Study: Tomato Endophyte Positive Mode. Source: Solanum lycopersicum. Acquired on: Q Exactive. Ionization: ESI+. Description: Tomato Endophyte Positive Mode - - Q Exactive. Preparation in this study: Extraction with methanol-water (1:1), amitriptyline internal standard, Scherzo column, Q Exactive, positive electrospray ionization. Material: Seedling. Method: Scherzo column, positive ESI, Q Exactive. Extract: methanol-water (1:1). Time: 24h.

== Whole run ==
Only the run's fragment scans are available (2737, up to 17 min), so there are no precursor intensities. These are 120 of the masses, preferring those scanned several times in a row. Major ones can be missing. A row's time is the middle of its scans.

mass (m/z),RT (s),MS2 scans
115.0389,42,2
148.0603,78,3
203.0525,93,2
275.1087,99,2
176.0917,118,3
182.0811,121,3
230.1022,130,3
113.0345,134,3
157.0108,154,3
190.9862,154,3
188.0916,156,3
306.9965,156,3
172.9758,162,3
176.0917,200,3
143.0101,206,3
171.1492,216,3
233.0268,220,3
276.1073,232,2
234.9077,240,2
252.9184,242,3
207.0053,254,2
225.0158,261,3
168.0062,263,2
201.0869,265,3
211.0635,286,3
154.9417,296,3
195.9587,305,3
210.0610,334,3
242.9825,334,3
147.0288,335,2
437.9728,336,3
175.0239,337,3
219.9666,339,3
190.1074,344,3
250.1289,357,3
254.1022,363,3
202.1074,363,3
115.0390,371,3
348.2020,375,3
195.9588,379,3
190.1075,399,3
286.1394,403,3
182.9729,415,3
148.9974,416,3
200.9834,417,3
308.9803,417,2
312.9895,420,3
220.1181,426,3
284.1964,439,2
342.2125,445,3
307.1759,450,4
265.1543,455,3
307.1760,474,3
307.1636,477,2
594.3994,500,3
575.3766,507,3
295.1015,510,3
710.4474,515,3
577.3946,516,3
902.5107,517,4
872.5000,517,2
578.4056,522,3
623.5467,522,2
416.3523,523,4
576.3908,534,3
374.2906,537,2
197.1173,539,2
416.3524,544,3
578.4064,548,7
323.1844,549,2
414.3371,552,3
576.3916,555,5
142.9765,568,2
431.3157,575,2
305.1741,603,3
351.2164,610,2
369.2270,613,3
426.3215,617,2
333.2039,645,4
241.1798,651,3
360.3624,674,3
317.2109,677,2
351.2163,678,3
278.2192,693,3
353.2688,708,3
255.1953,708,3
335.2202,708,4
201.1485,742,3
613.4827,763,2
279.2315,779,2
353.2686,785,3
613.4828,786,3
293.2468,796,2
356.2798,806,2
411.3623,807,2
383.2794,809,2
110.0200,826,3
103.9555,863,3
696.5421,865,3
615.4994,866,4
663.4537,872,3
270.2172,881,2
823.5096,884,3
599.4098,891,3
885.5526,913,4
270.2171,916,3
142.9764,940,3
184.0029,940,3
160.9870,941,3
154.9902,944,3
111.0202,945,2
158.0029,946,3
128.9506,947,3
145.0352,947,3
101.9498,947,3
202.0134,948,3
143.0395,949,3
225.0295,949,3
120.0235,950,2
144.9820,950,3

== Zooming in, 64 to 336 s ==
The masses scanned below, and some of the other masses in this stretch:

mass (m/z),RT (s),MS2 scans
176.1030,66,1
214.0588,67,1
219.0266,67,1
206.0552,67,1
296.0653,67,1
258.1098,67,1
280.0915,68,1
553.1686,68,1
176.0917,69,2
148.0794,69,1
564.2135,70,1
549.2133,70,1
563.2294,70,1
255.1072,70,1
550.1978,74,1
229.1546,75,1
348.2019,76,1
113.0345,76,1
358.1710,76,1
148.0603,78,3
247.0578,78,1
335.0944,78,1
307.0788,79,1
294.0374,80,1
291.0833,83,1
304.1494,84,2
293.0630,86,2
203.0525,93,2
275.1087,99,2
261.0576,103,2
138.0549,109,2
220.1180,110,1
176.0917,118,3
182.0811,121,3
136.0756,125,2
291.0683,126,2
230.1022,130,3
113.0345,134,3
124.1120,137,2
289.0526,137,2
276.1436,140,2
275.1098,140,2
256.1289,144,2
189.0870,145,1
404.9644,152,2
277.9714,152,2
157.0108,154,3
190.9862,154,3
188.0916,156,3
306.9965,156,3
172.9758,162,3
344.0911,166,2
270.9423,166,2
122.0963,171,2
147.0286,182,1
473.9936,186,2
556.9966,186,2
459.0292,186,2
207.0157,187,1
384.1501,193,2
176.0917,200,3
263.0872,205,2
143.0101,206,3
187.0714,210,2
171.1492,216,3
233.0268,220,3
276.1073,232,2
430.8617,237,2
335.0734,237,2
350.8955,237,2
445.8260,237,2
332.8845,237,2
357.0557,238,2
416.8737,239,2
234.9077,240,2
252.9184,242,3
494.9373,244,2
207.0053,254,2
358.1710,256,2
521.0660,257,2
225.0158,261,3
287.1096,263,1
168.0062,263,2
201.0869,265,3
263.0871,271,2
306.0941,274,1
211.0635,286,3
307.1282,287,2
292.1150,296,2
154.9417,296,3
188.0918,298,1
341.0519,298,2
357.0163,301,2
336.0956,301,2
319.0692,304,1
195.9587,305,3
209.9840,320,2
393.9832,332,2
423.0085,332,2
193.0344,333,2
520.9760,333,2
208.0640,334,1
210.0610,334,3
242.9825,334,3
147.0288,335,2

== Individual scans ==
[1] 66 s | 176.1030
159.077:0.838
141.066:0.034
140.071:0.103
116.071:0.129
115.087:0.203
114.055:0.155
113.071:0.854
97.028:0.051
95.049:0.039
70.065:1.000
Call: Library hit: Citrulline; C6H13N3O3; [M+H]+; O=C(O)C(N)CCCNC(N)=O. Compound class: Organic acids and derivatives / Carboxylic acids and derivatives.
Assigned peaks: m/z 70.065 C4H8N+ | m/z 113.071 C5H9N2O+ | m/z 114.055 C5H8NO2+ | m/z 115.087 C5H11N2O+ | m/z 116.071 C5H10NO2+ from *CCCC(N)C(=O)O | m/z 141.066 C6H9N2O2+ | m/z 159.077 C6H11N2O3+

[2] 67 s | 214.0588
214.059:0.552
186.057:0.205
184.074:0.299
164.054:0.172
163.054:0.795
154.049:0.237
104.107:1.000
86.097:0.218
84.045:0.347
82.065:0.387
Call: Comes out with scan 1, and the two masses fit one molecule, C6H13N3O3, as [M+H]+ there and [M+K]+ here. That would make the ion C6H13KN3O3+.

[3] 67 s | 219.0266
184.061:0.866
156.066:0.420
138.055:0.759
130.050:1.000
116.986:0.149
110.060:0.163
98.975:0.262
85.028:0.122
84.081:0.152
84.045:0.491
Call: Small ions: 130.050 C5H8NO3+, 85.028 C4H5O2+, 84.045 C4H6NO+. Often a marker: 84.045 (glutamate or glutamine fragment); isomers are possible. No formula scored well. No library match.

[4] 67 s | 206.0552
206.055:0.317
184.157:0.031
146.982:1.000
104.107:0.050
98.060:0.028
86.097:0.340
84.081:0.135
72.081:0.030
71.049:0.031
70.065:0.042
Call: Tentatively Phosphocholine, C[N+](C)(C)CCOP(=O)([O-])O (C5H14NO4P, [M+Na]+). (p = 0.70).
Structure candidates for C5H14NO4P [M+Na]+, most likely first: 70% Phosphocholine, C[N+](C)(C)CCOP(=O)([O-])O | 30% not listed
Assigned peaks: m/z 70.065 C4H8N+ | m/z 84.081 C5H10N+ | m/z 86.097 C5H12N+ | m/z 104.107 C5H14NO+ | m/z 146.982 C2H5NaO4P+ | m/z 206.055 C5H14NNaO4P+ precursor

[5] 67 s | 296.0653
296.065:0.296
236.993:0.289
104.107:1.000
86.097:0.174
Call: [M+K]+ of C8H20NO6P, probably Glycero-3-phosphocholine, C[N+](C)(C)CCOP(=O)([O-])OCC(O)CO. (p = 0.87). Likely class: Glycerophospholipids.
Structure candidates for C8H20NO6P [M+K]+, most likely first: 87% Glycero-3-phosphocholine, C[N+](C)(C)CCOP(=O)([O-])OCC(O)CO | 13% not listed
Assigned peaks: m/z 86.097 C5H12N+ | m/z 104.107 C5H14NO+ choline | m/z 236.993 C5H11KO6P+ from *CCOP(=O)([O-])OCC(O)CO | m/z 296.065 C8H20KNO6P+ precursor

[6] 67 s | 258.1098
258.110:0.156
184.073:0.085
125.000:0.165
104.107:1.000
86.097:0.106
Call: Appears at about the same time as scan 5, and the two masses fit one molecule, C8H20NO6P, as [M+K]+ there and [M+H]+ here. Without that clue: Ranked ion formulas (unconfirmed): C8H21NO6P+, score 0.69; C10H21KNO4+, score 0.13; C13H17NNaO3+, score 0.08. Under C8H21NO6P+: fragments: 184.073 C5H15NO4P+, 125.000 C2H6O4P+, 104.107 C5H14NO+, 86.097 C5H12N+. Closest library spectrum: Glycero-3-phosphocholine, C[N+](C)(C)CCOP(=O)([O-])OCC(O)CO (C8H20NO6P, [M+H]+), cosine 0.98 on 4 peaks; too weak to name it.

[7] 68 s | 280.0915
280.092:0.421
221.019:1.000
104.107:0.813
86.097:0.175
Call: Elutes with scan 5, and together they fit one molecule, C8H20NO6P, as [M+K]+ there and [M+Na]+ here. C8H20NO6P, seen as [M+Na]+; assigned to Glycero-3-phosphocholine, C[N+](C)(C)CCOP(=O)([O-])OCC(O)CO. (p = 0.98). Likely class: Glycerophospholipids.
Structure candidates for C8H20NO6P [M+Na]+, most likely first: 98% Glycero-3-phosphocholine, C[N+](C)(C)CCOP(=O)([O-])OCC(O)CO | 2% not listed
Assigned peaks: m/z 86.097 C5H12N+ | m/z 104.107 C5H14NO+ choline | m/z 221.019 C5H11NaO6P+ from *CCOP(=O)([O-])OCC(O)CO | m/z 280.092 C8H20NNaO6P+ precursor

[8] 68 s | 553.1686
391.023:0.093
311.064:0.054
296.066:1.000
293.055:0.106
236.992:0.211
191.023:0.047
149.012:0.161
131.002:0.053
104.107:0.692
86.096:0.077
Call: Appears at about the same time as scan 5, and together they fit one molecule, C8H20NO6P, as [M+K]+ there and [2M+K]+ here. Going by this scan only: Small ions: 104.107 C5H14NO+, 86.096 C5H12N+. Often a marker: 104.107 (choline); isomers are possible. No formula scored well. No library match.

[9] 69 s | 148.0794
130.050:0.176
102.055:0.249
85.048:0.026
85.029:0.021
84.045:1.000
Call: [M+H]+ of C5H10N2O3, probably Glutamine, NC(=O)CCC(N)C(=O)O. The selected precursor is its M+1 isotope peak. (p = 0.84)

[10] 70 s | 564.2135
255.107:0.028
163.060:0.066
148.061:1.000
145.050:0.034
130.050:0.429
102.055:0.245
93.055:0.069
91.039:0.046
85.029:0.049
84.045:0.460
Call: Small ions: 163.060 C6H11O5+, 148.061 C5H10NO4+, 130.050 C5H8NO3+, 102.055 C4H8NO2+, 93.055 C3H9O3+, 84.045 C4H6NO+. Often a marker: 84.045 (glutamate or glutamine fragment); isomers are possible. No formula scored well. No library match.

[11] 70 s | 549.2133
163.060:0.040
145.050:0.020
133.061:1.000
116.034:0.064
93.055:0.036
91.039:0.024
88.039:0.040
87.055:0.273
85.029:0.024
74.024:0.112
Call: Small ions: 116.034 C4H6NO3+, 87.055 C3H7N2O+, 74.024 C2H4NO2+. Ranked ion formulas (unconfirmed): C19H37N2O16+, score 0.33. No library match.

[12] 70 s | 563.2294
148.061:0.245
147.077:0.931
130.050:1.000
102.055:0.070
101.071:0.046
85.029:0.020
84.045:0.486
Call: Likely formula C10H19NO8 ([2M+H]+, ion C20H39N2O16+). This ion alone may not settle the call. (p = 0.83).
Assigned peaks: m/z 84.045 C4H6NO+ | m/z 101.071 C4H9N2O+ | m/z 102.055 C4H8NO2+ | m/z 130.050 C5H8NO3+ | m/z 147.077 C5H11N2O3+ | m/z 148.061 C5H10NO4+

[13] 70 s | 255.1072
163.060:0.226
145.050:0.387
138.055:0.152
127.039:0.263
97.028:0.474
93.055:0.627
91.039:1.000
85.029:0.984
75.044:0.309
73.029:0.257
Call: [M+H]+ of C9H18O8; a weak lead is OCC(O)COC1OC(CO)C(O)C(O)C1O or something close to it. (p = 0.52).
Assigned peaks: m/z 73.029 C3H5O2+ | m/z 75.044 C3H7O2+ | m/z 85.029 C4H5O2+ | m/z 91.039 C3H7O3+ | m/z 93.055 C3H9O3+ | m/z 97.028 C5H5O2+ | m/z 127.039 C6H7O3+ | m/z 145.050 C6H9O4+ | m/z 163.060 C6H11O5+

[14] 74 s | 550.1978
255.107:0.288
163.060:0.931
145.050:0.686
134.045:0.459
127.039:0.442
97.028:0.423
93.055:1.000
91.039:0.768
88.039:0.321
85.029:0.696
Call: Small ions: 163.060 C6H11O5+, 145.050 C6H9O4+, 127.039 C6H7O3+, 97.028 C5H5O2+, 93.055 C3H9O3+, 91.039 C3H7O3+, 88.039 C3H6NO2+, 85.029 C4H5O2+. Often a marker: 163.060 (hexose oxonium); isomers are possible. No formula scored well. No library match.

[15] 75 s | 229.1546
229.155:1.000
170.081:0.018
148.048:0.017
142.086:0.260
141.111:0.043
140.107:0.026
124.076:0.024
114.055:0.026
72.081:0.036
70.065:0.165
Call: [M]+ of C11H21N2O3, probably Tmap, CC(C(=O)N1CCCC1C(=O)[O-])[N+](C)(C)C. (p = 0.70).
Structure candidates for C11H20N2O3 [M]+, most likely first: 70% Tmap, CC(C(=O)N1CCCC1C(=O)[O-])[N+](C)(C)C | 30% not listed
Assigned peaks: m/z 70.065 C4H8N+ pyrrolinium (proline/pyrrolidine immonium) | m/z 72.081 C4H10N+ | m/z 114.055 C5H8NO2+ | m/z 124.076 C7H10NO+ | m/z 140.107 C8H14NO+ | m/z 142.086 C7H12NO2+ | m/z 170.081 C8H12NO3+ | m/z 229.155 C11H21N2O3+ precursor

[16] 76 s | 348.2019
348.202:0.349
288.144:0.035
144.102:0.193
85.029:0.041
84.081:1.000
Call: Best ion formula, uncertain: C16H30NO7+. The call may need more than this one scan. (p = 0.61).
Assigned peaks: m/z 85.029 C4H5O2+ | m/z 348.202 C16H30NO7+ precursor

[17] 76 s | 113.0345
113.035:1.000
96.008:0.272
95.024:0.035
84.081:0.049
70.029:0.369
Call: [M+H]+ of C4H4N2O2, probably Uracil, O=c1cc[nH]c(=O)[nH]1. (p = 0.79). Likely class: Diazines.
Structure candidates for C4H4N2O2 [M+H]+, most likely first: 79% Uracil, O=c1cc[nH]c(=O)[nH]1 | 21% not listed
Assigned peaks: m/z 70.029 C3H4NO+ | m/z 95.024 C4H3N2O+ | m/z 96.008 C4H2NO2+ | m/z 113.035 C4H5N2O2+ precursor

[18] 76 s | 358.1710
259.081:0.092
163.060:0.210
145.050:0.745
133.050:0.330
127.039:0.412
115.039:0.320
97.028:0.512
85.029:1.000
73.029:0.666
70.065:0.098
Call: [M+NH4]+ of C13H24O10; a weak lead is Gaultherioside, CCOC1OC(COC2OCC(O)C(O)C2O)C(O)C(O)C1O or something close to it. (p = 0.52). Likely class: Organooxygen compounds.
Structure candidates for C13H24O10 [M+NH4]+, most likely first: 34% Gaultherioside, CCOC1OC(COC2OCC(O)C(O)C2O)C(O)C(O)C1O | 4% CCOC1OCC(O)C(O)C1OC1OC(CO)C(O)C(O)C1O | 62% not listed
Assigned peaks: m/z 73.029 C3H5O2+ | m/z 85.029 C4H5O2+ | m/z 97.028 C5H5O2+ | m/z 115.039 C5H7O3+ | m/z 127.039 C6H7O3+ | m/z 133.050 C5H9O4+ | m/z 145.050 C6H9O4+ | m/z 163.060 C6H11O5+ | m/z 259.081 C11H15O7+

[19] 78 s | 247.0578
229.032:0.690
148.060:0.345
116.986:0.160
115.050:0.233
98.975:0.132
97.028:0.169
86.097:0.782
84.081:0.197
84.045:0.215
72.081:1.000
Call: Small ions: 115.050 C4H7N2O2+, 97.028 C5H5O2+, 86.097 C5H12N+, 84.081 C5H10N+, 84.045 C4H6NO+, 72.081 C4H10N+. Often a marker: 86.097 (leucine or isoleucine immonium), 84.081 (lysine or pipecolate immonium), 84.045 (glutamate or glutamine fragment); isomers are possible. No formula scored well. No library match.

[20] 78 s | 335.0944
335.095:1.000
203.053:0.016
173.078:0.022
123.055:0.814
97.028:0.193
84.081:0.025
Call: Best ion formula, uncertain: C11H20NaO10+. This ion alone may not settle the call.

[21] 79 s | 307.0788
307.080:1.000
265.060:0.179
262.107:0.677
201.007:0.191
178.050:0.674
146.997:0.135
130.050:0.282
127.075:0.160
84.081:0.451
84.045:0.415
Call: Small ions: 130.050 C5H8NO3+, 127.075 C7H11O2+, 84.081 C5H10N+, 84.045 C4H6NO+. Often a marker: 84.081 (lysine or pipecolate immonium), 84.045 (glutamate or glutamine fragment); isomers are possible. No formula scored well. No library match.

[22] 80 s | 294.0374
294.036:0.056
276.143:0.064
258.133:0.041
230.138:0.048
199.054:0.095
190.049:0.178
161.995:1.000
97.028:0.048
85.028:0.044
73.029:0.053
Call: Losses from the precursor: C5H8O4 to 161.995. Small ions: 73.029 C3H5O2+. No formula scored well. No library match.

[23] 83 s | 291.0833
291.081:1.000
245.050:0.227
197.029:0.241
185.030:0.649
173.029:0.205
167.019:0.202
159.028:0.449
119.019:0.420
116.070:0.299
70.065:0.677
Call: Small ions: 116.070 C5H10NO2+, 70.065 C4H8N+. Often a marker: 70.065 (proline immonium); isomers are possible. No formula scored well. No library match.

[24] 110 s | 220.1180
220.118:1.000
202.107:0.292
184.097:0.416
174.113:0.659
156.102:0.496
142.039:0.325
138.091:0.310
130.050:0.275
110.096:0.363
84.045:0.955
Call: Likely formula C9H17NO5 ([M+H]+, ion C9H18NO5+). (p = 0.94). Likely class: Carboxylic acids and derivatives.
Structure candidates for C9H17NO5 [M+H]+, most likely first: 11% 2-(2-hydroxybutylamino)pentanedioic acid, CCC(O)CNC(CCC(=O)O)C(=O)O | 8% CC(O)C(C)NC(CCC(=O)O)C(=O)O (in silico) | 3% O=C(O)CCC(NCCCCO)C(=O)O (in silico) | 78% not listed
Assigned peaks: m/z 84.045 C4H6NO+ | m/z 110.096 C7H12N+ | m/z 130.050 C5H8NO3+ | m/z 138.091 C8H12NO+ | m/z 156.102 C8H14NO2+ | m/z 174.113 C8H16NO3+ | m/z 184.097 C9H14NO3+ | m/z 202.107 C9H16NO4+ | m/z 220.118 C9H18NO5+ precursor

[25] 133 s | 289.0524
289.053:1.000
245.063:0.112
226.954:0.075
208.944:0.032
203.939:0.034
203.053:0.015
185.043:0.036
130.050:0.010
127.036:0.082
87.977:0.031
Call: Likely formula C9H14O9 ([M+Na]+, ion C9H14NaO9+). (p = 0.96).
Structure candidates for C9H14O9 [M+Na]+, most likely first: 24% O=C(O)CC(=O)OCC1OC(O)C(O)C(O)C1O | 5% O=CC(O)C(O)C(O)C(O)COC(=O)CC(=O)O | 71% not listed
Assigned peaks: m/z 127.036 C4H8NaO3+ | m/z 185.043 C6H10NaO5+ | m/z 203.053 C6H12NaO6+ | m/z 245.063 C8H14NaO7+ | m/z 289.053 C9H14NaO9+ precursor

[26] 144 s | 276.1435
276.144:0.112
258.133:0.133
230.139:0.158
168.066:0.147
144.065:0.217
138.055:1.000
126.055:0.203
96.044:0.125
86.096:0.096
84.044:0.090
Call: Ion formula C12H22NO6+; adduct and structure open. (p = 1.00).
Structure candidates, most likely first: 18% CC(=O)NC1C(OC2CCC2)OC(CO)C(O)C1O as [M+H]+ | 9% CC(C)CC(NC(C=O)C(O)C(O)C(O)CO)C(=O)O as [M+H-H2O]+ | 73% not listed
Assigned peaks: m/z 84.044 C4H6NO+ | m/z 86.096 C5H12N+ | m/z 96.044 C5H6NO+ | m/z 126.055 C6H8NO2+ | m/z 138.055 C7H8NO2+ | m/z 144.065 C6H10NO3+ | m/z 230.139 C11H20NO4+ | m/z 258.133 C12H20NO5+ | m/z 276.144 C12H22NO6+ precursor

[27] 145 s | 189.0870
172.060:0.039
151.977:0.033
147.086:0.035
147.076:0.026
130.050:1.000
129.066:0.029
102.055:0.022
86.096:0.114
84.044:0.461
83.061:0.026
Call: Putatively Aceglutamide (C7H12N2O4, [M+H]+): CC(=O)NC(CCC(N)=O)C(=O)O.
Assigned peaks: m/z 83.061 C4H7N2+ | m/z 84.044 C4H6NO+ | m/z 102.055 C4H8NO2+ | m/z 129.066 C5H9N2O2+ | m/z 130.050 C5H8NO3+ | m/z 147.076 C5H11N2O3+ | m/z 172.060 C7H10NO4+

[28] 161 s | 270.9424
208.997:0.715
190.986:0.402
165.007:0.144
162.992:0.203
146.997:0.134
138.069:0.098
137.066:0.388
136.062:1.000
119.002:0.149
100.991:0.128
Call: Likely metal adduct ion. (p = 0.57)

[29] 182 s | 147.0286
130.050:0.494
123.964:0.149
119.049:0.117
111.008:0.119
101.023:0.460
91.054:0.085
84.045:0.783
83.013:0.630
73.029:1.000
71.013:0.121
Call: Ion formula C5H7O5+; adduct and structure open. Possibly formed in the source. (p = 0.91).
Assigned peaks: m/z 71.013 C3H3O2+ | m/z 73.029 C3H5O2+ | m/z 83.013 C4H3O2+ | m/z 101.023 C4H5O3+ | m/z 111.008 C5H3O3+

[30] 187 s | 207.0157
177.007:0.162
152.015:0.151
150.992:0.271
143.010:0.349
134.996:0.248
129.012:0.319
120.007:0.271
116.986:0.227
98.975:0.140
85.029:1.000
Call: Small ions: 85.029 C4H5O2+. No formula scored well. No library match.

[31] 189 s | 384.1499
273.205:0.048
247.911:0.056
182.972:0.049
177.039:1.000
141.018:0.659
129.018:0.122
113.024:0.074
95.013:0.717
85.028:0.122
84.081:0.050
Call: Best ion formula, uncertain: C14H26NO11+. (p = 0.83).
Assigned peaks: m/z 85.028 C4H5O2+ | m/z 95.013 C5H3O2+ | m/z 113.024 C5H5O3+ | m/z 129.018 C5H5O4+ | m/z 141.018 C6H5O4+ | m/z 177.039 C6H9O6+

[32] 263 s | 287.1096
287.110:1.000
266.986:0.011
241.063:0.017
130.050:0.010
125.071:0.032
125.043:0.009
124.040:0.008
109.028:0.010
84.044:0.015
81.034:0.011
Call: Small ions: 130.050 C5H8NO3+, 109.028 C6H5O2+, 84.044 C4H6NO+, 81.034 C5H5O+. Often a marker: 84.044 (glutamate or glutamine fragment); isomers are possible. No formula scored well. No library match.

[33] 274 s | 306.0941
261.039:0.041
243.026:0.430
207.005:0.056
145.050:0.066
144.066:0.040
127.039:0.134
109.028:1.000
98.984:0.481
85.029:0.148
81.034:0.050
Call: Small ions: 109.028 C6H5O2+, 85.029 C4H5O2+, 81.034 C5H5O+. Ranked ion formulas (unconfirmed): C8H21NO9P+, score 0.14; C13H17NNaO6+, score 0.10. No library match.

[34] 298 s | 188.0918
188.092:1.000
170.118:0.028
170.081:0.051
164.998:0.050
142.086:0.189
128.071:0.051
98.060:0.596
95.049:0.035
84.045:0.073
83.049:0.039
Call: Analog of Aminoadipate (NC(CCCC(=O)O)C(=O)O); mass difference +26.0157, +C2H2. That gives C8H13NO4 ([M+H]+). The link is tentative.
Assigned peaks: m/z 84.045 C4H6NO+ | m/z 98.060 C5H8NO+ | m/z 128.071 C6H10NO2+ | m/z 142.086 C7H12NO2+ | m/z 170.081 C8H12NO3+ | m/z 188.092 C8H14NO4+ precursor

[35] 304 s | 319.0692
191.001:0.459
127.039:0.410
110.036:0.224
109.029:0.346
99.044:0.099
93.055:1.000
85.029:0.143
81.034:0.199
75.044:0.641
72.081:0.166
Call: Likely formula C9H18O10S ([M+H]+, ion C9H19O10S+). (p = 0.97). Likely class: Glycerolipids.
Structure candidates for C9H18O10S [M+H]+, most likely first: 48% O=S(=O)(O)CC1OC(OCC(O)CO)C(O)C(O)C1O | 12% O=S(=O)(O)CC1OC(OC(CO)CO)C(O)C(O)C1O | 40% not listed
Assigned peaks: m/z 75.044 C3H7O2+ | m/z 81.034 C5H5O+ | m/z 85.029 C4H5O2+ | m/z 93.055 C3H9O3+ | m/z 99.044 C5H7O2+ | m/z 109.029 C6H5O2+ | m/z 110.036 C6H6O2+• | m/z 127.039 C6H7O3+ | m/z 191.001 C6H7O5S+

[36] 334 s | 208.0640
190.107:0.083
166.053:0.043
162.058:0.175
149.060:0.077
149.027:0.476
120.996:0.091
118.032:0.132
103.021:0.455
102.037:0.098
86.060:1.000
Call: Likely formula C7H13NO4S ([M+H]+, ion C7H14NO4S+). (p = 1.00). Likely class: Carboxylic acids and derivatives.
Structure candidates for C7H13NO4S [M+H]+, most likely first: 17% CC(=O)NCCSCC(O)C(=O)O (in silico) | 4% S-(2-Hydroxyethyl)-N-acetyl-cysteine, CC(=O)NC(CSCCO)C(=O)O | 79% not listed
Assigned peaks: m/z 86.060 C4H8NO+ | m/z 102.037 C4H8NS+ | m/z 103.021 C4H7OS+ | m/z 118.032 C4H8NOS+ | m/z 120.996 C3H5O3S+ | m/z 149.027 C5H9O3S+ | m/z 162.058 C6H12NO2S+ | m/z 166.053 C5H12NO3S+

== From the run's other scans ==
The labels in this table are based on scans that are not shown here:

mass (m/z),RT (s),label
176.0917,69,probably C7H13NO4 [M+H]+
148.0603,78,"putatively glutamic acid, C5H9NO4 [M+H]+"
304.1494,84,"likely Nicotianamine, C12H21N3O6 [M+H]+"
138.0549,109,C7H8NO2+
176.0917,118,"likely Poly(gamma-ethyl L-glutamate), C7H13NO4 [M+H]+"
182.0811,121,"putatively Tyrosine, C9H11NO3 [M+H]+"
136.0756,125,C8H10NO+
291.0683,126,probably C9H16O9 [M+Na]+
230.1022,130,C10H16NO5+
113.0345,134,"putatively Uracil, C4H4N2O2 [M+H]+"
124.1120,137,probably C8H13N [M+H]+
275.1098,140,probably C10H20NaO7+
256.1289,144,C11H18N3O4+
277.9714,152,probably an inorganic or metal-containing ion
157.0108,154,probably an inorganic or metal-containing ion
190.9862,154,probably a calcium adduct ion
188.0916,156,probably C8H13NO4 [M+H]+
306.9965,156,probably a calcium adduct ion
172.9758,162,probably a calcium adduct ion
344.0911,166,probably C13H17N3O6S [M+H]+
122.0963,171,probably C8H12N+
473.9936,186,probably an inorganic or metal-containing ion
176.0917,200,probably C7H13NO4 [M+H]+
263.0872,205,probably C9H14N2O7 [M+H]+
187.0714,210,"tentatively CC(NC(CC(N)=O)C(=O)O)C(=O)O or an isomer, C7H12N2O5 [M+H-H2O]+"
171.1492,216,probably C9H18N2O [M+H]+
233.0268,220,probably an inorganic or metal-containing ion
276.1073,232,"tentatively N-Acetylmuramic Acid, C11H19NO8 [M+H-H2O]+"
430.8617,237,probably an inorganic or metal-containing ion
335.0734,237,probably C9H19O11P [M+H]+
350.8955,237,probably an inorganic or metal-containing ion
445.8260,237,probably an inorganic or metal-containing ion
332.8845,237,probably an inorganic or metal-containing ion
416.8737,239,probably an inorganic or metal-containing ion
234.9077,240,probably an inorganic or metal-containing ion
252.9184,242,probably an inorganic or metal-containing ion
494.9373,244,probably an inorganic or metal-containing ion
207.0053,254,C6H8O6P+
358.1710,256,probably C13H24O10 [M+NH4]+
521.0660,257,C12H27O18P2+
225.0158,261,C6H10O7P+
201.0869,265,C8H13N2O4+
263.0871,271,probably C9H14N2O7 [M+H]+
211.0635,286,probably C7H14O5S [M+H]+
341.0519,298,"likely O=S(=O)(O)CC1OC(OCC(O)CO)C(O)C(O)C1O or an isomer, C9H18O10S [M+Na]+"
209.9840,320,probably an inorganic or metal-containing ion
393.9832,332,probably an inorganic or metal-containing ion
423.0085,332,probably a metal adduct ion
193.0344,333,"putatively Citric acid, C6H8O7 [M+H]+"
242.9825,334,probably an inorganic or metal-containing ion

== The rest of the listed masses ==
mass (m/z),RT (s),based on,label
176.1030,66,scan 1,"putatively Citrulline, C6H13N3O3 [M+H]+"
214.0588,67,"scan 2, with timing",probably [M+K]+ of the molecule that gives 176.1030 (putatively Citrulline)
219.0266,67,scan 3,unassigned
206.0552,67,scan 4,"tentatively Phosphocholine, C5H14NO4P [M+Na]+"
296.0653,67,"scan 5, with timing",probably [M+K]+ of the molecule that gives 280.0915 (Glycero-3-phosphocholine)
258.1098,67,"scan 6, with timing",probably [M+H]+ of the molecule that gives 280.0915 (Glycero-3-phosphocholine)
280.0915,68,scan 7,"Glycero-3-phosphocholine, C8H20NO6P [M+Na]+"
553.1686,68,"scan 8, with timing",probably [2M+K]+ of the molecule that gives 280.0915 (Glycero-3-phosphocholine)
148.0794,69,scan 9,perhaps an isotope peak of C5H11N2O3+
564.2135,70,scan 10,unassigned
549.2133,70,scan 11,unassigned
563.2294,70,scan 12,probably C10H19NO8 [2M+H]+
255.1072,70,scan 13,"tentatively OCC(O)COC1OC(CO)C(O)C(O)C1O or an isomer, C9H18O8 [M+H]+"
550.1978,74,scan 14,unassigned
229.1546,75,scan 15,"likely Tmap, C11H21N2O3 [M]+"
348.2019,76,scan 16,tentatively C16H30NO7+
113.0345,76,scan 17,"likely Uracil, C4H4N2O2 [M+H]+"
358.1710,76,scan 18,"tentatively Gaultherioside or an isomer, C13H24O10 [M+NH4]+"
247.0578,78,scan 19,unassigned
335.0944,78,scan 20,tentatively C11H20NaO10+
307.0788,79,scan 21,unassigned
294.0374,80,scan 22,unassigned
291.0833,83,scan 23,unassigned
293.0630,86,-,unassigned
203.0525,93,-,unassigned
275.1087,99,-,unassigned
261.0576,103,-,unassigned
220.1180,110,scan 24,probably C9H17NO5 [M+H]+
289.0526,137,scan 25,probably C9H14O9 [M+Na]+
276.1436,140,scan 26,C12H22NO6+
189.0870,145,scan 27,"putatively Aceglutamide, C7H12N2O4 [M+H]+"
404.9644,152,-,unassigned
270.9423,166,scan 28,probably a metal adduct ion
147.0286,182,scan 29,C5H7O5+
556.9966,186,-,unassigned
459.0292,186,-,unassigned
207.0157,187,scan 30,unassigned
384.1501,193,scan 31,tentatively C14H26NO11+
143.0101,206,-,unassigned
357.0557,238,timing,probably [M+Na]+ of the molecule that gives 335.0734 (C9H19O11P)
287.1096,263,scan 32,unassigned
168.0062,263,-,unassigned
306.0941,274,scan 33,unassigned
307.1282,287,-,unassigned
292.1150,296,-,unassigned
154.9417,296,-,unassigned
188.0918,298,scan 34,probably C8H13NO4 [M+H]+
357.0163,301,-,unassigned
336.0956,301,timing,probably [M+NH4]+ of the molecule that gives 341.0519 (likely O=S(=O)(O)CC1OC(OCC(O)CO)C(O)C(O)C1O or an isomer)
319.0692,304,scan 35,probably C9H18O10S [M+H]+
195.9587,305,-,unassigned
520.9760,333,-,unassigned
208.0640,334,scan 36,probably C7H13NO4S [M+H]+
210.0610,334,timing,probably [M+NH4]+ of the molecule that gives 193.0344 (putatively Citric acid)
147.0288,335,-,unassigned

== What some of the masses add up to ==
- At 66 s, 2 masses probably come from one molecule, putatively Citrulline (C6H13N3O3): 176.1030 [M+H]+ and 214.0588 [M+K]+.
- At 68 s, 4 masses probably come from one molecule, Glycero-3-phosphocholine (C8H20NO6P): 280.0915 [M+Na]+, 258.1098 [M+H]+, 296.0653 [M+K]+ and 553.1686 [2M+K]+.
- At 237 s, 2 masses probably come from one molecule, C9H19O11P: 335.0734 [M+H]+ and 357.0557 [M+Na]+.
- At 298 s, 2 masses probably come from one molecule, likely O=S(=O)(O)CC1OC(OCC(O)CO)C(O)C(O)C1O or an isomer (C9H18O10S): 341.0519 [M+Na]+ and 336.0956 [M+NH4]+.
- At 333 s, 2 masses probably come from one molecule, putatively Citric acid (C6H8O7): 193.0344 [M+H]+ and 210.0610 [M+NH4]+.